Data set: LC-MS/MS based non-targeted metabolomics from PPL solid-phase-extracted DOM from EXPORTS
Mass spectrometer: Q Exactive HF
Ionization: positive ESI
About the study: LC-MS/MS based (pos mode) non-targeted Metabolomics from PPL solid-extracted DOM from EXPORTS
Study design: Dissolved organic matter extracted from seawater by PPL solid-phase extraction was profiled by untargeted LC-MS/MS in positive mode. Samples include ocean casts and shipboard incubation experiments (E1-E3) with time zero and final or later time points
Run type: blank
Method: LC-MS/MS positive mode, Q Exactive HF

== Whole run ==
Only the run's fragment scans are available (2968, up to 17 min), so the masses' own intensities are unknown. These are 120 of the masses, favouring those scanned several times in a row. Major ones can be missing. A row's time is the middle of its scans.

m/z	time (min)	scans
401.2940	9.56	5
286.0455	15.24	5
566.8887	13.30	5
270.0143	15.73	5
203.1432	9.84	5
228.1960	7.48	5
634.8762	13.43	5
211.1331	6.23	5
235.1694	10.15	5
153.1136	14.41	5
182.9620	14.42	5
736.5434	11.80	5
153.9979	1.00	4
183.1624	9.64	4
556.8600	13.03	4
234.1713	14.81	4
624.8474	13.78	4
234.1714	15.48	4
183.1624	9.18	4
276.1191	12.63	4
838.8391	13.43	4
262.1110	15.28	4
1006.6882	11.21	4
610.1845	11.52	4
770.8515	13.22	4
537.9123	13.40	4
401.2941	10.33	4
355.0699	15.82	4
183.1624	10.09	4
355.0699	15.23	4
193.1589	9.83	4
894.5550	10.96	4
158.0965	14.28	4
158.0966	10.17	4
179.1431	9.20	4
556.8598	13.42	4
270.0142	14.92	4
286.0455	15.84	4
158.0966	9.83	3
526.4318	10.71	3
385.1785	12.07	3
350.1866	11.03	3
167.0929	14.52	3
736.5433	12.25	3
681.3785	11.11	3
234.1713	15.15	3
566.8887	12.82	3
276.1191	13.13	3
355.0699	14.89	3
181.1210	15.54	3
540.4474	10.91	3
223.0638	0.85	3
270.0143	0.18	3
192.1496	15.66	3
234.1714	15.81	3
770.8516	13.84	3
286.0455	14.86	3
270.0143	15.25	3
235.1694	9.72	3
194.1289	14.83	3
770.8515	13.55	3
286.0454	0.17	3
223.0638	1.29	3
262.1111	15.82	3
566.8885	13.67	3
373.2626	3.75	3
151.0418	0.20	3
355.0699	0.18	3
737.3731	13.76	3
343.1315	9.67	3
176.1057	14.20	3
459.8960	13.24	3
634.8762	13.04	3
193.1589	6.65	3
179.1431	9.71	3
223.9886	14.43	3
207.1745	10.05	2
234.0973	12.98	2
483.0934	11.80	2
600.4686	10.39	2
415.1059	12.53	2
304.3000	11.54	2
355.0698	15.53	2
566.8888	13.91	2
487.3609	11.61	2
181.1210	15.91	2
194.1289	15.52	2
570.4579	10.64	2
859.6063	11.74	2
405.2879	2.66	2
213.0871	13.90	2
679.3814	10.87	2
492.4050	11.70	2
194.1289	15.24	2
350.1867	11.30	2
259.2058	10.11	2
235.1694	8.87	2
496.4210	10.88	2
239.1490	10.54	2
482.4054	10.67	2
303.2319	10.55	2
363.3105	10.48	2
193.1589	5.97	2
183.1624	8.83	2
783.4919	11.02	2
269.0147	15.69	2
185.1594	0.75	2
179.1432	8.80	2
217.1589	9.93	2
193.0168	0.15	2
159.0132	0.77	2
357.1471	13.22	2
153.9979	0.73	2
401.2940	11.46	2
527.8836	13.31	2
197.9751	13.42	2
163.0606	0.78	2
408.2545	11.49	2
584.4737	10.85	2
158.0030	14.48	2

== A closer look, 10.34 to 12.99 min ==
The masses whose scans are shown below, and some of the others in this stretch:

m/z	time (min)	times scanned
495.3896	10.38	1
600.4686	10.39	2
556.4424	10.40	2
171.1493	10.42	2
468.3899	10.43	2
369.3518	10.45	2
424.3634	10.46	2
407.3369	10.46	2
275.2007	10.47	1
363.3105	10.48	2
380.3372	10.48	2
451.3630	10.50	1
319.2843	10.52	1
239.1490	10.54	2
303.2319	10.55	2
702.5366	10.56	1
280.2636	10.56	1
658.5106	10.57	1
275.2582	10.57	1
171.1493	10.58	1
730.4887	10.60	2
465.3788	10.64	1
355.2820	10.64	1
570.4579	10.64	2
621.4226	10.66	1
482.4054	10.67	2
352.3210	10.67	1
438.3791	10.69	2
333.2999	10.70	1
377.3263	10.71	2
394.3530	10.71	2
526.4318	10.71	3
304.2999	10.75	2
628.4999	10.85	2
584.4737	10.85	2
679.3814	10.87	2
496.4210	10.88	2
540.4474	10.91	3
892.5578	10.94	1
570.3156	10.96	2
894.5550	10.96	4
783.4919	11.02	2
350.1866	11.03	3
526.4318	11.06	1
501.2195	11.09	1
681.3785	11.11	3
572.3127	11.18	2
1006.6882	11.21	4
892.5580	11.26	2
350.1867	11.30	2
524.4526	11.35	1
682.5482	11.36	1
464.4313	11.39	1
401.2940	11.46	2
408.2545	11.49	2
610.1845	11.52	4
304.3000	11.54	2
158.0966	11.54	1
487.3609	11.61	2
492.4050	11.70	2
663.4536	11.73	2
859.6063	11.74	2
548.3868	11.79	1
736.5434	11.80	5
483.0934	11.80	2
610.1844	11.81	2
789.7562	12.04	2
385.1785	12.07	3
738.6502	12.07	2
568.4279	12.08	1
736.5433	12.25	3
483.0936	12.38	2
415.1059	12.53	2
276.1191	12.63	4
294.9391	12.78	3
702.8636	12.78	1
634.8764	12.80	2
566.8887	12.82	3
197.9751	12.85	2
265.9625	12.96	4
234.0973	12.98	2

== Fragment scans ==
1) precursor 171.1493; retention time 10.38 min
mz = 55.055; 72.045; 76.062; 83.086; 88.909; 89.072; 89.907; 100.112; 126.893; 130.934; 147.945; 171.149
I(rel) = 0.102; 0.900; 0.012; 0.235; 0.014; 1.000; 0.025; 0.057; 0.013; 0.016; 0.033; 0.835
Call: C9H19N2O+; most likely C9H18N2O as [M+H]+. No structure assigned. Confidence 0.90.
Ranked candidates for C9H18N2O [M+H]+: 14% 3-Cyclohexyl-1,1-dimethylurea, CN(C)C(=O)NC1CCCCC1; 86% none of these
Peak assignments: 171.149: C9H19N2O+ precursor; 100.112: C6H14N+ (C3H5NO lost); 89.072: C3H9N2O+ (C6H10 lost); 83.086: C6H11+ (C3H8N2O lost); 72.045: C3H6NO+ (C6H13N lost); 55.055: C4H7+ (C5H12N2O lost)

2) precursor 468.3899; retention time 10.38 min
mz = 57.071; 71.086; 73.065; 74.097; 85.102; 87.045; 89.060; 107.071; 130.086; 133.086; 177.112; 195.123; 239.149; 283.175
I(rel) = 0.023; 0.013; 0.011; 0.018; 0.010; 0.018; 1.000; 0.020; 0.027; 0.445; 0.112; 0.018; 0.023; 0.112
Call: C24H54NO7+; most likely C24H50O7 as [M+NH4]+. No structure assigned. Confidence 0.83. Likely class: Organooxygen compounds.
Ranked candidates for C24H50O7 [M+NH4]+: 38% Hexaethylene glycol monododecyl ether, CCCCCCCCCCCCOCCOCCOCCOCCOCCOCCO; 5% CCCCCCCCCCC(C)OCCOCCOCCOCCOCCOCCO (in silico); 57% none of these
Peak assignments: 283.175: C12H27O7+ (C12H27N lost)

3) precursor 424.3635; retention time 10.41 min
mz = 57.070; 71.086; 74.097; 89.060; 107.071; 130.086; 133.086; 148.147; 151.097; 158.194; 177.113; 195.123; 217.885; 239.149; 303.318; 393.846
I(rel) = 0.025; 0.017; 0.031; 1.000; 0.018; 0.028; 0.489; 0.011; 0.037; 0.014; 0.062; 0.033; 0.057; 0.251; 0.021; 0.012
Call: [M+NH4]+ of C22H46O6; probably Laureth-5, CCCCCCCCCCCCOCCOCCOCCOCCOCCO or a near isomer. Confidence 0.77. Likely class: Organooxygen compounds.
Ranked candidates for C22H46O6 [M+NH4]+: 48% Laureth-5, CCCCCCCCCCCCOCCOCCOCCOCCOCCO; 17% CCCCCCCCCCC(C)OCCOCCOCCOCCOCCO; 9% CCCCCCCCCC(CC)OCCOCCOCCOCCOCCO; 4% CCCCCCCC(CCCC)OCCOCCOCCOCCOCCO; 22% none of these
Peak assignments: 239.149: C10H23O6+ (C12H27N lost)

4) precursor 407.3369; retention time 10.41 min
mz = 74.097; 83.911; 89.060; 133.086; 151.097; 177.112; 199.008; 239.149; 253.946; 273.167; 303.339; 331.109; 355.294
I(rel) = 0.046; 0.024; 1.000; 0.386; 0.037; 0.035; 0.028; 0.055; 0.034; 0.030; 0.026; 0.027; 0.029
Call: Appears at about the same time as scan 3, and together they fit one molecule, C22H46O6, as [M+NH4]+ there and [M+H]+ here. [M+H]+ of C22H46O6; probably Laureth-5, CCCCCCCCCCCCOCCOCCOCCOCCOCCO or a near isomer. Confidence 0.71. Likely class: Organooxygen compounds.
Peak assignments: 239.149: C10H23O6+ (C12H24 lost)

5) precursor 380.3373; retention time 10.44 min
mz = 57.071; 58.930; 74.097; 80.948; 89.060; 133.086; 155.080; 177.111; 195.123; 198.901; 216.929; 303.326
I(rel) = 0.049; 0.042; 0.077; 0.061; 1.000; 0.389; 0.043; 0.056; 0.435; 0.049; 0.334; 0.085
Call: [M+NH4]+ of C20H42O5; a weak lead is 3,6,9,12-Tetraoxatetracosan-1-ol, CCCCCCCCCCCCOCCOCCOCCOCCO or something close to it. Confidence 0.66. Likely class: Organooxygen compounds.
Peak assignments: 195.123: C8H19O5+ (C12H27N lost); 57.071: C4H9+

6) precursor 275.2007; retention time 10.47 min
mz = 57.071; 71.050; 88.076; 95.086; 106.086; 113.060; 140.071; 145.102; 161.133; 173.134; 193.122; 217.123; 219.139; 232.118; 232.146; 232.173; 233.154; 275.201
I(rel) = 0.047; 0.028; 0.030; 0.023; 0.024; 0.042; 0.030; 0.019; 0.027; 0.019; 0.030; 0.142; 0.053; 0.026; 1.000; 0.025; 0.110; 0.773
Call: Tentative composition C18H27O2+. Confidence 0.70.
Peak assignments: 275.201: C18H27O2+ precursor; 233.154: C15H21O2+ (C3H6 lost); 232.146: C15H20O2+•; 219.139: C14H19O2+ (C4H8 lost); 217.123: C14H17O2+ (C4H10 lost); 113.060: C6H9O2+ (C12H18 lost); 57.071: C4H9+

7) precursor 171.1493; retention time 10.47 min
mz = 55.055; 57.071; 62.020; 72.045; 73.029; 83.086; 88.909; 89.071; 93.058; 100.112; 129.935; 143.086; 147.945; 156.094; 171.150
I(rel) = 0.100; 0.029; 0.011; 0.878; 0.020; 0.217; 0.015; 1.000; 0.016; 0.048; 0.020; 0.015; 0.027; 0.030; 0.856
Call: C9H19N2O+; most likely C9H18N2O as [M+H]+. No structure assigned. Confidence 0.90.
Ranked candidates for C9H18N2O [M+H]+: 14% 3-Cyclohexyl-1,1-dimethylurea, CN(C)C(=O)NC1CCCCC1; 86% none of these
Peak assignments: 171.150: C9H19N2O+ precursor; 100.112: C6H14N+ (C3H5NO lost); 89.071: C3H9N2O+ (C6H10 lost); 83.086: C6H11+ (C3H8N2O lost); 72.045: C3H6NO+ (C6H13N lost); 55.055: C4H7+ (C5H12N2O lost)

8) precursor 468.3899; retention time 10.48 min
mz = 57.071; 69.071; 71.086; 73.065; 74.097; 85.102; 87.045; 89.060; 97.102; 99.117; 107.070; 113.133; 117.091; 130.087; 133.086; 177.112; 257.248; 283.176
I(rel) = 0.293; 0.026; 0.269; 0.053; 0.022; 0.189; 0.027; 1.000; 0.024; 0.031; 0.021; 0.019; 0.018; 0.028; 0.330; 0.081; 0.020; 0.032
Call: [M+NH4]+ of C24H50O7; a weak lead is Hexaethylene glycol monododecyl ether, CCCCCCCCCCCCOCCOCCOCCOCCOCCOCCO or something close to it. Confidence 0.57. Likely class: Organooxygen compounds.
Peak assignments: 85.102: C6H13+; 73.065: C4H9O+; 71.086: C5H11+; 57.071: C4H9+

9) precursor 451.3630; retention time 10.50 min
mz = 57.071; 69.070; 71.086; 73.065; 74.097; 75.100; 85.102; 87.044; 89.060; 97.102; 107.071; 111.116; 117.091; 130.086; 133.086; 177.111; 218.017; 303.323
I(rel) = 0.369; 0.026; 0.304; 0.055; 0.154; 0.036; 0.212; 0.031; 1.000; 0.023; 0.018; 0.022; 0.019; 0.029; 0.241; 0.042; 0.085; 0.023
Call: Elutes with scan 8, and the two masses fit one molecule, C24H50O7, as [M+NH4]+ there and [M+H]+ here. [M+H]+ of C24H50O7; a weak lead is Hexaethylene glycol monododecyl ether, CCCCCCCCCCCCOCCOCCOCCOCCOCCOCCO or something close to it. Confidence 0.59. Likely class: Organooxygen compounds.
Peak assignments: 85.102: C6H13+; 73.065: C4H9O+; 71.086: C5H11+; 57.071: C4H9+

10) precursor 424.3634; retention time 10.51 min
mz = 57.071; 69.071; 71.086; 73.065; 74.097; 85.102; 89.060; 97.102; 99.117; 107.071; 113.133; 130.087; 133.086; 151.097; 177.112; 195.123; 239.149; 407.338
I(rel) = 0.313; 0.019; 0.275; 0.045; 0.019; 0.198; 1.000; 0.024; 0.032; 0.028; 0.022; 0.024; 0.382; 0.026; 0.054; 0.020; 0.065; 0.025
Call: [M+NH4]+ of C22H46O6; a weak lead is Laureth-5, CCCCCCCCCCCCOCCOCCOCCOCCOCCO or something close to it. Confidence 0.69. Likely class: Organooxygen compounds.
Peak assignments: 239.149: C10H23O6+ (C12H27N lost); 85.102: C6H13+; 73.065: C4H9O+; 71.086: C5H11+; 57.071: C4H9+

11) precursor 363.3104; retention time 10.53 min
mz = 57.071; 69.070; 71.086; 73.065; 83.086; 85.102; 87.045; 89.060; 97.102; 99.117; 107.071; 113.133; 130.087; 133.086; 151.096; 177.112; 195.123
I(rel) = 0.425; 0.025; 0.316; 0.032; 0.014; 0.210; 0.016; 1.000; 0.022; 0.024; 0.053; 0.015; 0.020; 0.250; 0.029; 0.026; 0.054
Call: Comes out with scan 5, and the two masses fit one molecule, C20H42O5, as [M+NH4]+ there and [M+H]+ here. 3,6,9,12-Tetraoxatetracosan-1-ol, C20H42O5, [M+H]+, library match (level 2). SMILES CCCCCCCCCCCCOCCOCCOCCOCCO The spectrum does not place double bonds or branches.
Peak assignments: 195.123: C8H19O5+ (C12H24 lost); 151.096: C6H15O4+; 113.133: C8H17+; 107.071: C4H11O3+; 99.117: C7H15+; 97.102: C7H13+; 87.045: C4H7O2+; 85.102: C6H13+; 83.086: C6H11+; 73.065: C4H9O+; 71.086: C5H11+; 69.070: C5H9+; 57.071: C4H9+

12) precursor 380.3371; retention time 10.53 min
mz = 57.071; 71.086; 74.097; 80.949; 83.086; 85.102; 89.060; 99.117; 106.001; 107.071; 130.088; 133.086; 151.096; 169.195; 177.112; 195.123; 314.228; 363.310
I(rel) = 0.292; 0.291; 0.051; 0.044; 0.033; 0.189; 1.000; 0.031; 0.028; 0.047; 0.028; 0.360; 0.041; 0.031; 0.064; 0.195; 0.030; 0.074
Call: Comes out with scan 11, and together they fit one molecule, C20H42O5, as [M+H]+ there and [M+NH4]+ here. [M+NH4]+ of C20H42O5; probably 3,6,9,12-Tetraoxatetracosan-1-ol, CCCCCCCCCCCCOCCOCCOCCOCCO or a near isomer. Confidence 0.80. Likely class: Organooxygen compounds.
Peak assignments: 195.123: C8H19O5+ (C12H27N lost); 151.096: C6H15O4+; 107.071: C4H11O3+; 85.102: C6H13+; 71.086: C5H11+; 57.071: C4H9+

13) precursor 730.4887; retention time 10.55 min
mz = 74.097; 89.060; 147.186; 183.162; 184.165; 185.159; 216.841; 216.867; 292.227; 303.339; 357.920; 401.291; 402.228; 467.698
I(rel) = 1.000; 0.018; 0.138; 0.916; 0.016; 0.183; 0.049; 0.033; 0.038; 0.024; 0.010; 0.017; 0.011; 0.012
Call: Ranked ion formulas (unconfirmed): C42H68NO9+, score 0.54. Top candidate: [M+H]+ of C42H67NO9. Low-mass fragments fit 74.097 C4H12N+.

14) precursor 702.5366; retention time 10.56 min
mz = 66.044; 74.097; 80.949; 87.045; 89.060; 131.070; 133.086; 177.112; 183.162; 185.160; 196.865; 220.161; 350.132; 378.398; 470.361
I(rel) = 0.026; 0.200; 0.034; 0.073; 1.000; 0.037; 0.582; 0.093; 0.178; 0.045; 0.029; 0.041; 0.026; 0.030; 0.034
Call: Tentative composition C35H76NO12+. Confidence 0.58.
Ranked candidates for C35H72O12 [M+NH4]+: 41% CCCCCCCCCCCCCOCCOCCOCCOCCOCCOCCOCCOCCOCCOCCOCCO; 59% none of these
Peak assignments: 177.112: C8H17O4+; 133.086: C6H13O3+; 89.060: C4H9O2+; 87.045: C4H7O2+

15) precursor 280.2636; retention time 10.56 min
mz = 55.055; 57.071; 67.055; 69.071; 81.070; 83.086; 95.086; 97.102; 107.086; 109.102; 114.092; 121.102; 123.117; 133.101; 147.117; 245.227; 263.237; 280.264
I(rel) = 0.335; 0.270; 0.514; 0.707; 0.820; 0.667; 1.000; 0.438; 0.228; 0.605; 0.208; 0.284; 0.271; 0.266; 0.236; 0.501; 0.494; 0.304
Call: Tentatively the lipid FA 18:2 amide (C18H33NO, [M+H]+). Confidence 0.66.
Peak assignments: 280.264: C18H34NO+ precursor; 263.237: C18H31O+ (NH3 lost); 245.227: C18H29+ (H2O + NH3 lost); 147.117: C11H15+; 133.101: C10H13+; 123.117: C9H15+ (C9H19NO lost); 121.102: C9H13+ (C9H21NO lost); 114.092: C6H12NO+ (C12H22 lost); 109.102: C8H13+ (C10H21NO lost); 107.086: C8H11+ (C10H23NO lost); 97.102: C7H13+ (C11H21NO lost); 95.086: C7H11+ (C11H23NO lost); 83.086: C6H11+ (C12H23NO lost); 81.070: C6H9+ (C12H25NO lost); 69.071: C5H9+; 67.055: C5H7+; 57.071: C4H9+; 55.055: C4H7+

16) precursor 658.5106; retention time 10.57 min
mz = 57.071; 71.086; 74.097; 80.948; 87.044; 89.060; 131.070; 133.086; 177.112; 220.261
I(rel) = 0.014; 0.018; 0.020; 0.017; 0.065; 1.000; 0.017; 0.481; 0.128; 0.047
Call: C33H72NO11+; most likely C33H68O11 as [M+NH4]+. No structure assigned. Confidence 0.78.
Ranked candidates for C33H68O11 [M+NH4]+: 23% C13-Alcohol-10-ethoxylate, CCCCCCCCCCCCCOCCOCCOCCOCCOCCOCCOCCOCCOCCOCCO; 20% CCCCCCCCCCCC(C)OCCOCCOCCOCCOCCOCCOCCOCCOCCOCCO; 5% CC(C)CCCCCCCCCCOCCOCCOCCOCCOCCOCCOCCOCCOCCOCCO; 52% none of these
Peak assignments: 177.112: C8H17O4+; 133.086: C6H13O3+; 89.060: C4H9O2+; 87.044: C4H7O2+

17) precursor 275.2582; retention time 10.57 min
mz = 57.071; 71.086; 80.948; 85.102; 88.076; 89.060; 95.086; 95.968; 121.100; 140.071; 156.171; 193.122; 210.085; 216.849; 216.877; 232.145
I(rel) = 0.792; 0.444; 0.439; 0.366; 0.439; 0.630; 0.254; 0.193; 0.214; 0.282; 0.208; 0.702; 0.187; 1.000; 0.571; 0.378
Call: Tentative composition C16H35O3+.

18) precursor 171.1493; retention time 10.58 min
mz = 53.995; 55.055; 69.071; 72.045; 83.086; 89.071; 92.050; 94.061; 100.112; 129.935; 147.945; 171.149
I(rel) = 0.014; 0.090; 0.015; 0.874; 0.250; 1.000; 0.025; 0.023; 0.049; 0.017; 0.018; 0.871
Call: C9H19N2O+; most likely C9H18N2O as [M+H]+. No structure assigned. Confidence 0.90.
Ranked candidates for C9H18N2O [M+H]+: 14% 3-Cyclohexyl-1,1-dimethylurea, CN(C)C(=O)NC1CCCCC1; 86% none of these
Peak assignments: 171.149: C9H19N2O+ precursor; 100.112: C6H14N+ (C3H5NO lost); 89.071: C3H9N2O+ (C6H10 lost); 83.086: C6H11+ (C3H8N2O lost); 72.045: C3H6NO+ (C6H13N lost); 55.055: C4H7+ (C5H12N2O lost)

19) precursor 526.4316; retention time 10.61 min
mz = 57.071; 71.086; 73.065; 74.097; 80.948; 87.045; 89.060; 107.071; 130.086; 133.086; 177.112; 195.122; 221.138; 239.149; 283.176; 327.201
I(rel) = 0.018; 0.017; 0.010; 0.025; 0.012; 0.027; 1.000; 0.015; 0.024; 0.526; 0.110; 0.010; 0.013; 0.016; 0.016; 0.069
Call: [M+NH4]+ of C27H56O8; a weak lead is CCCCCCCCCCCCCOCCOCCOCCOCCOCCOCCOCCO or something close to it. Confidence 0.68. Likely class: Organooxygen compounds.

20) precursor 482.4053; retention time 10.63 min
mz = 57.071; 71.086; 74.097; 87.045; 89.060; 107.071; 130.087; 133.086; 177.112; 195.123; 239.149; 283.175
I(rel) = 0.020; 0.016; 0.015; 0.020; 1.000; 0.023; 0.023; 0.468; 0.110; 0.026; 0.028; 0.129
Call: C25H56NO7+; most likely C25H52O7 as [M+NH4]+. No structure assigned. Confidence 0.89. Likely class: Organooxygen compounds.
Ranked candidates for C25H52O7 [M+NH4]+: 27% CCCCCCCCCCCCCOCCOCCOCCOCCOCCOCCO; 8% CCCCCCCCCCCC(C)OCCOCCOCCOCCOCCOCCO (in silico); 65% none of these
Peak assignments: 283.175: C12H27O7+ (C13H29N lost)

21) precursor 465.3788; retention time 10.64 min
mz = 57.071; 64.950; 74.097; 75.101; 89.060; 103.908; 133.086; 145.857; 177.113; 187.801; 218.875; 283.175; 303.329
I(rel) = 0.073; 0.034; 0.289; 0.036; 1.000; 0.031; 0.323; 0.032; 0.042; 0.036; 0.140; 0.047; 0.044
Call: Comes out with scan 20, and together they fit one molecule, C25H52O7, as [M+NH4]+ there and [M+H]+ here. The ion is then C25H53O7+.
Ranked candidates for C25H52O7 [M+H]+: 51% CCCCCCCCCCCCCOCCOCCOCCOCCOCCOCCO; 4% CC(C)CCCCCCCCCCOCCOCCOCCOCCOCCOCCO; 45% none of these
Peak assignments: 283.175: C12H27O7+ (C13H26 lost); 57.071: C4H9+

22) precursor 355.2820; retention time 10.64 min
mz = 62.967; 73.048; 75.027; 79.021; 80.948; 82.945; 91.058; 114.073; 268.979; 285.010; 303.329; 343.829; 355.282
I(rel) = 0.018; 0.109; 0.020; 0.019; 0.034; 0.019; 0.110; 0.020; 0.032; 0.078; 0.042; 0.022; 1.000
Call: Ion formula C19H40NaO4+; adduct and structure open. Another ion of the same compound would help confirm this.

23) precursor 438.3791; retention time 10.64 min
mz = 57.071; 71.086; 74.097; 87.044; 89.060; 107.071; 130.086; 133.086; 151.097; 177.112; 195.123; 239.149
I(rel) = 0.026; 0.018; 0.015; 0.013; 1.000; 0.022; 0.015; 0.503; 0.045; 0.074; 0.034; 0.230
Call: C23H52NO6+; most likely C23H48O6 as [M+NH4]+. No structure assigned. Confidence 0.89. Likely class: Organooxygen compounds.
Ranked candidates for C23H48O6 [M+NH4]+: 20% 2-[2-[2-[2-(2-tridecoxyethoxy)ethoxy]ethoxy]ethoxy]ethanol, CCCCCCCCCCCCCOCCOCCOCCOCCOCCO; 11% CCCCCCCCCCCC(C)OCCOCCOCCOCCOCCO (in silico); 69% none of these
Peak assignments: 239.149: C10H23O6+ (C13H29N lost); 151.097: C6H15O4+

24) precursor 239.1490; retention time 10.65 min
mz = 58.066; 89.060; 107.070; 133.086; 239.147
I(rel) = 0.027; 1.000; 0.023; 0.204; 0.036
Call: [M+H]+ of C10H22O6, probably pentaethylene glycol, OCCOCCOCCOCCOCCO. Confidence 0.89. Likely class: Organooxygen compounds.
Ranked candidates for C10H22O6 [M+H]+: 89% pentaethylene glycol, OCCOCCOCCOCCOCCO; 11% none of these
Peak assignments: 239.147: C10H23O6+ precursor; 133.086: C6H13O3+ (*CCOCCOCCO); 89.060: C4H9O2+ (*CCOCCO)

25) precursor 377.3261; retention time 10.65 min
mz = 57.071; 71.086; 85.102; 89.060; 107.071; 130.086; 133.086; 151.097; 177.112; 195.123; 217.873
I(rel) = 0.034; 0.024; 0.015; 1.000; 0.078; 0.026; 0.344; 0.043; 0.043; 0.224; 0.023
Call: [M+H]+ of C21H44O5; a weak lead is 2-[2-[2-(2-tridecoxyethoxy)ethoxy]ethoxy]ethanol, CCCCCCCCCCCCCOCCOCCOCCOCCO or something close to it. Confidence 0.57. Likely class: Organooxygen compounds.
Peak assignments: 195.123: C8H19O5+ (C13H26 lost); 151.097: C6H15O4+; 107.071: C4H11O3+

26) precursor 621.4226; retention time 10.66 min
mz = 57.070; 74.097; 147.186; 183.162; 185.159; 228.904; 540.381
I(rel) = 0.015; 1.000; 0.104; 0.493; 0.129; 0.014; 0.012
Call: Ranked ion formulas (unconfirmed): C33H57N4O7+, score 0.11. Low-mass fragments fit 74.097 C4H12N+.

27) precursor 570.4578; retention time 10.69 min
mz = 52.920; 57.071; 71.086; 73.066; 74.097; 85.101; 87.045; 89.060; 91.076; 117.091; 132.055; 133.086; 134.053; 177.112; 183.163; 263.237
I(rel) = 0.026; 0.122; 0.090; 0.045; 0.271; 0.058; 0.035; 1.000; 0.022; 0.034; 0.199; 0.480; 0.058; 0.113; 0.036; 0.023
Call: Tentative composition C29H64NO9+. Confidence 0.83. Likely class: Organooxygen compounds.
Peak assignments: 177.112: C8H17O4+; 133.086: C6H13O3+; 89.060: C4H9O2+; 85.101: C6H13+; 73.066: C4H9O+; 71.086: C5H11+; 57.071: C4H9+

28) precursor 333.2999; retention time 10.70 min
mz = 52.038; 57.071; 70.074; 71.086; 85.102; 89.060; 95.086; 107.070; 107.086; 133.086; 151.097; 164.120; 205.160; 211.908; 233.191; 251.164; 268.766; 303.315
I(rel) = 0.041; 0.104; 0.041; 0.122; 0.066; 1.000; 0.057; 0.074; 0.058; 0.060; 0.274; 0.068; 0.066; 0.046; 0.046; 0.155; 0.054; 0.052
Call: [M+H]+ of C19H40O4; a weak lead is 2-[2-(2-tridecoxyethoxy)ethoxy]ethanol, CCCCCCCCCCCCCOCCOCCOCCO or something close to it. Confidence 0.60. Likely class: Organooxygen compounds.
Peak assignments: 151.097: C6H15O4+ (C13H26 lost); 107.086: C8H11+; 107.070: C4H11O3+; 95.086: C7H11+; 85.102: C6H13+; 71.086: C5H11+; 57.071: C4H9+

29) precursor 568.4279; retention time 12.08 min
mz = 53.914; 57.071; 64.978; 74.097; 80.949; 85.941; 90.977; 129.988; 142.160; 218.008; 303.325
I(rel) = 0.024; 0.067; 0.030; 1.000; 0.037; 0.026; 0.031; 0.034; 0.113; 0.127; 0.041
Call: Low-mass fragments fit 142.160 C9H20N+, 74.097 C4H12N+.

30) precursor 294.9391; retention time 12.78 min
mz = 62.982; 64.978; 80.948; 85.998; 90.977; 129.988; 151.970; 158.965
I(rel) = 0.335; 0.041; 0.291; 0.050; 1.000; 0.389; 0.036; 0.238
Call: Reads as salt cluster ion. Confidence 0.80.

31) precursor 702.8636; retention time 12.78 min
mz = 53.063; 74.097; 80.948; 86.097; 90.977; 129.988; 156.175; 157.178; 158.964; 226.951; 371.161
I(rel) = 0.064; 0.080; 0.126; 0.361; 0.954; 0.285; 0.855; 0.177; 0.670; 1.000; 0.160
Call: Low-mass fragments fit 86.097 C5H12N+, 74.097 C4H12N+.

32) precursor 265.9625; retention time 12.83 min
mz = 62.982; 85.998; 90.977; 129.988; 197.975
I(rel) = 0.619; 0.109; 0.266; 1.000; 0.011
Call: Reads as inorganic or metal-containing ion. Confidence 0.80.

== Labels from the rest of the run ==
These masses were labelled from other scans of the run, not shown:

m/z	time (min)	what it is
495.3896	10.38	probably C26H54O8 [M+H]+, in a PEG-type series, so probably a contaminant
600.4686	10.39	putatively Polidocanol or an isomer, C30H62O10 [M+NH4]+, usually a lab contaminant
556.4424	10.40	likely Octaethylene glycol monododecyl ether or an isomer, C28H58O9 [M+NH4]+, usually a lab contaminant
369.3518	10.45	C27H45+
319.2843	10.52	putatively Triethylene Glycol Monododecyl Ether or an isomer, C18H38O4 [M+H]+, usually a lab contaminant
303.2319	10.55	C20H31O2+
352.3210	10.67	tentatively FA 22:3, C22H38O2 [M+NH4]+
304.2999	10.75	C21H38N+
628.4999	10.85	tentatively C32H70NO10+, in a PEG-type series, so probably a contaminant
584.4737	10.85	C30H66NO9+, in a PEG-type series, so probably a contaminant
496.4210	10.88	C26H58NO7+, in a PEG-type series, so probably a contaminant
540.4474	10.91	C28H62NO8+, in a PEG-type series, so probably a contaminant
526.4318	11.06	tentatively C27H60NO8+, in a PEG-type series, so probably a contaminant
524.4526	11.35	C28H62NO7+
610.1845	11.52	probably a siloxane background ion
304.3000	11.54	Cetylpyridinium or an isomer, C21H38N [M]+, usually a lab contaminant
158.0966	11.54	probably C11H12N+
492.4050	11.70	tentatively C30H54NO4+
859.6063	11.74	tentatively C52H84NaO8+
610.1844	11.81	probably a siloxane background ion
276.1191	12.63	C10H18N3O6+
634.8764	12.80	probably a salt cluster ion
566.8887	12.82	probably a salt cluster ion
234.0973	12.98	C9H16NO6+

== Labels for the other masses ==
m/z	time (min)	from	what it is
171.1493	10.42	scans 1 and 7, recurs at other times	probably C9H18N2O [M+H]+ (perhaps background, or a peak's tail)
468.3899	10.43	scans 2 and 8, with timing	probably [M+NH4]+ of the molecule that gives 451.3630 (tentatively Hexaethylene glycol monododecyl ether or an isomer), usually a lab contaminant
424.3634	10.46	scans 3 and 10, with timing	probably [M+NH4]+ of the molecule that gives 407.3369 (likely Laureth-5 or an isomer), usually a lab contaminant
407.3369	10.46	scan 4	likely Laureth-5 or an isomer, C22H46O6 [M+H]+, usually a lab contaminant
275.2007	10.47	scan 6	tentatively C18H27O2+
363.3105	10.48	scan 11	putatively 3,6,9,12-Tetraoxatetracosan-1-ol or an isomer, C20H42O5 [M+H]+, usually a lab contaminant
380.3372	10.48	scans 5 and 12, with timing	probably [M+NH4]+ of the molecule that gives 363.3105 (putatively 3,6,9,12-Tetraoxatetracosan-1-ol or an isomer), usually a lab contaminant
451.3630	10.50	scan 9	tentatively Hexaethylene glycol monododecyl ether or an isomer, C24H50O7 [M+H]+, usually a lab contaminant
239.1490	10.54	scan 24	likely pentaethylene glycol, C10H22O6 [M+H]+, usually a lab contaminant
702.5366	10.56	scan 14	tentatively C35H76NO12+
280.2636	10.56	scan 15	tentatively FA 18:2 amide, C18H33NO [M+H]+
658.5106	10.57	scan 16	probably C33H68O11 [M+NH4]+
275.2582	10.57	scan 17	tentatively C16H35O3+, in a PEG-type series, so probably a contaminant
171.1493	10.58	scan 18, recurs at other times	probably C9H18N2O [M+H]+ (perhaps background, or a peak's tail)
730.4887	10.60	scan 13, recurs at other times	not assigned (perhaps background, or a peak's tail)
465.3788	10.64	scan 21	probably C25H52O7 [M+H]+
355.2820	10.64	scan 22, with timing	probably [M+Na]+ of the molecule that gives 333.2999 (tentatively 2-[2-(2-tridecoxyethoxy)ethoxy]ethanol or an isomer), usually a lab contaminant
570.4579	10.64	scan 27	tentatively C29H64NO9+, in a PEG-type series, so probably a contaminant
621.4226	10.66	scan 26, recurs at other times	not assigned (perhaps background, or a peak's tail)
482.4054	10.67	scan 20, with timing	probably [M+NH4]+ of the molecule that gives 465.3788 (C25H52O7)
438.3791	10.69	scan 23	probably C23H48O6 [M+NH4]+, in a PEG-type series, so probably a contaminant
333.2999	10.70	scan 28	tentatively 2-[2-(2-tridecoxyethoxy)ethoxy]ethanol or an isomer, C19H40O4 [M+H]+, usually a lab contaminant
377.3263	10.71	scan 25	tentatively 2-[2-[2-(2-tridecoxyethoxy)ethoxy]ethoxy]ethanol or an isomer, C21H44O5 [M+H]+, usually a lab contaminant
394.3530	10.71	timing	probably [M+NH4]+ of the molecule that gives 377.3263 (C21H44O5), usually a lab contaminant
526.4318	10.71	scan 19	tentatively CCCCCCCCCCCCCOCCOCCOCCOCCOCCOCCOCCO or an isomer, C27H56O8 [M+NH4]+, usually a lab contaminant
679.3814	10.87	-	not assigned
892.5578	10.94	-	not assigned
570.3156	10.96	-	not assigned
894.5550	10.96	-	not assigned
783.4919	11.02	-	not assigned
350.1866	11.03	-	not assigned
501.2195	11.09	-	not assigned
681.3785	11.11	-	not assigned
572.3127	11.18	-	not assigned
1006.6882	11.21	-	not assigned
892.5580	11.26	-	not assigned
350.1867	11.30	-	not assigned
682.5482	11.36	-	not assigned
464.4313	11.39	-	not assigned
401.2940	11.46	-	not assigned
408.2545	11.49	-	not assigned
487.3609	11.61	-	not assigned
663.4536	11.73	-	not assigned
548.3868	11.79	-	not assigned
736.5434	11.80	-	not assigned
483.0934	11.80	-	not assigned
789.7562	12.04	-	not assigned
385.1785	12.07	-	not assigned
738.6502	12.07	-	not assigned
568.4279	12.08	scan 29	not assigned
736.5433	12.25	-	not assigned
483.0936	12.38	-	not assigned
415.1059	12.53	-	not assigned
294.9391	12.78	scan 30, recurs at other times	probably a salt cluster ion (perhaps background, or a peak's tail)
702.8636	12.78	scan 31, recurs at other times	not assigned (perhaps background, or a peak's tail)
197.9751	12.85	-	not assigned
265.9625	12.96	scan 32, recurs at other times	probably an inorganic or metal-containing ion (perhaps background, or a peak's tail)

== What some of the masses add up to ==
- At 10.46 min, 2 masses probably come from one molecule, likely Laureth-5 or an isomer (C22H46O6), usually a lab contaminant: 407.3369 [M+H]+ and 424.3634 [M+NH4]+.
- At 10.48 min, 2 masses probably come from one molecule, putatively 3,6,9,12-Tetraoxatetracosan-1-ol or an isomer (C20H42O5), usually a lab contaminant: 363.3105 [M+H]+ and 380.3372 [M+NH4]+.
- At 10.50 min, 2 masses probably come from one molecule, tentatively Hexaethylene glycol monododecyl ether or an isomer (C24H50O7), usually a lab contaminant: 451.3630 [M+H]+ and 468.3899 [M+NH4]+.
- At 10.64 min, 2 masses probably come from one molecule, C25H52O7: 465.3788 [M+H]+ and 482.4054 [M+NH4]+.
- At 10.70 min, 2 masses probably come from one molecule, tentatively 2-[2-(2-tridecoxyethoxy)ethoxy]ethanol or an isomer (C19H40O4), usually a lab contaminant: 333.2999 [M+H]+ and 355.2820 [M+Na]+.
- At 10.71 min, 2 masses probably come from one molecule, tentatively 2-[2-[2-(2-tridecoxyethoxy)ethoxy]ethoxy]ethanol or an isomer (C21H44O5), usually a lab contaminant: 377.3263 [M+H]+ and 394.3530 [M+NH4]+.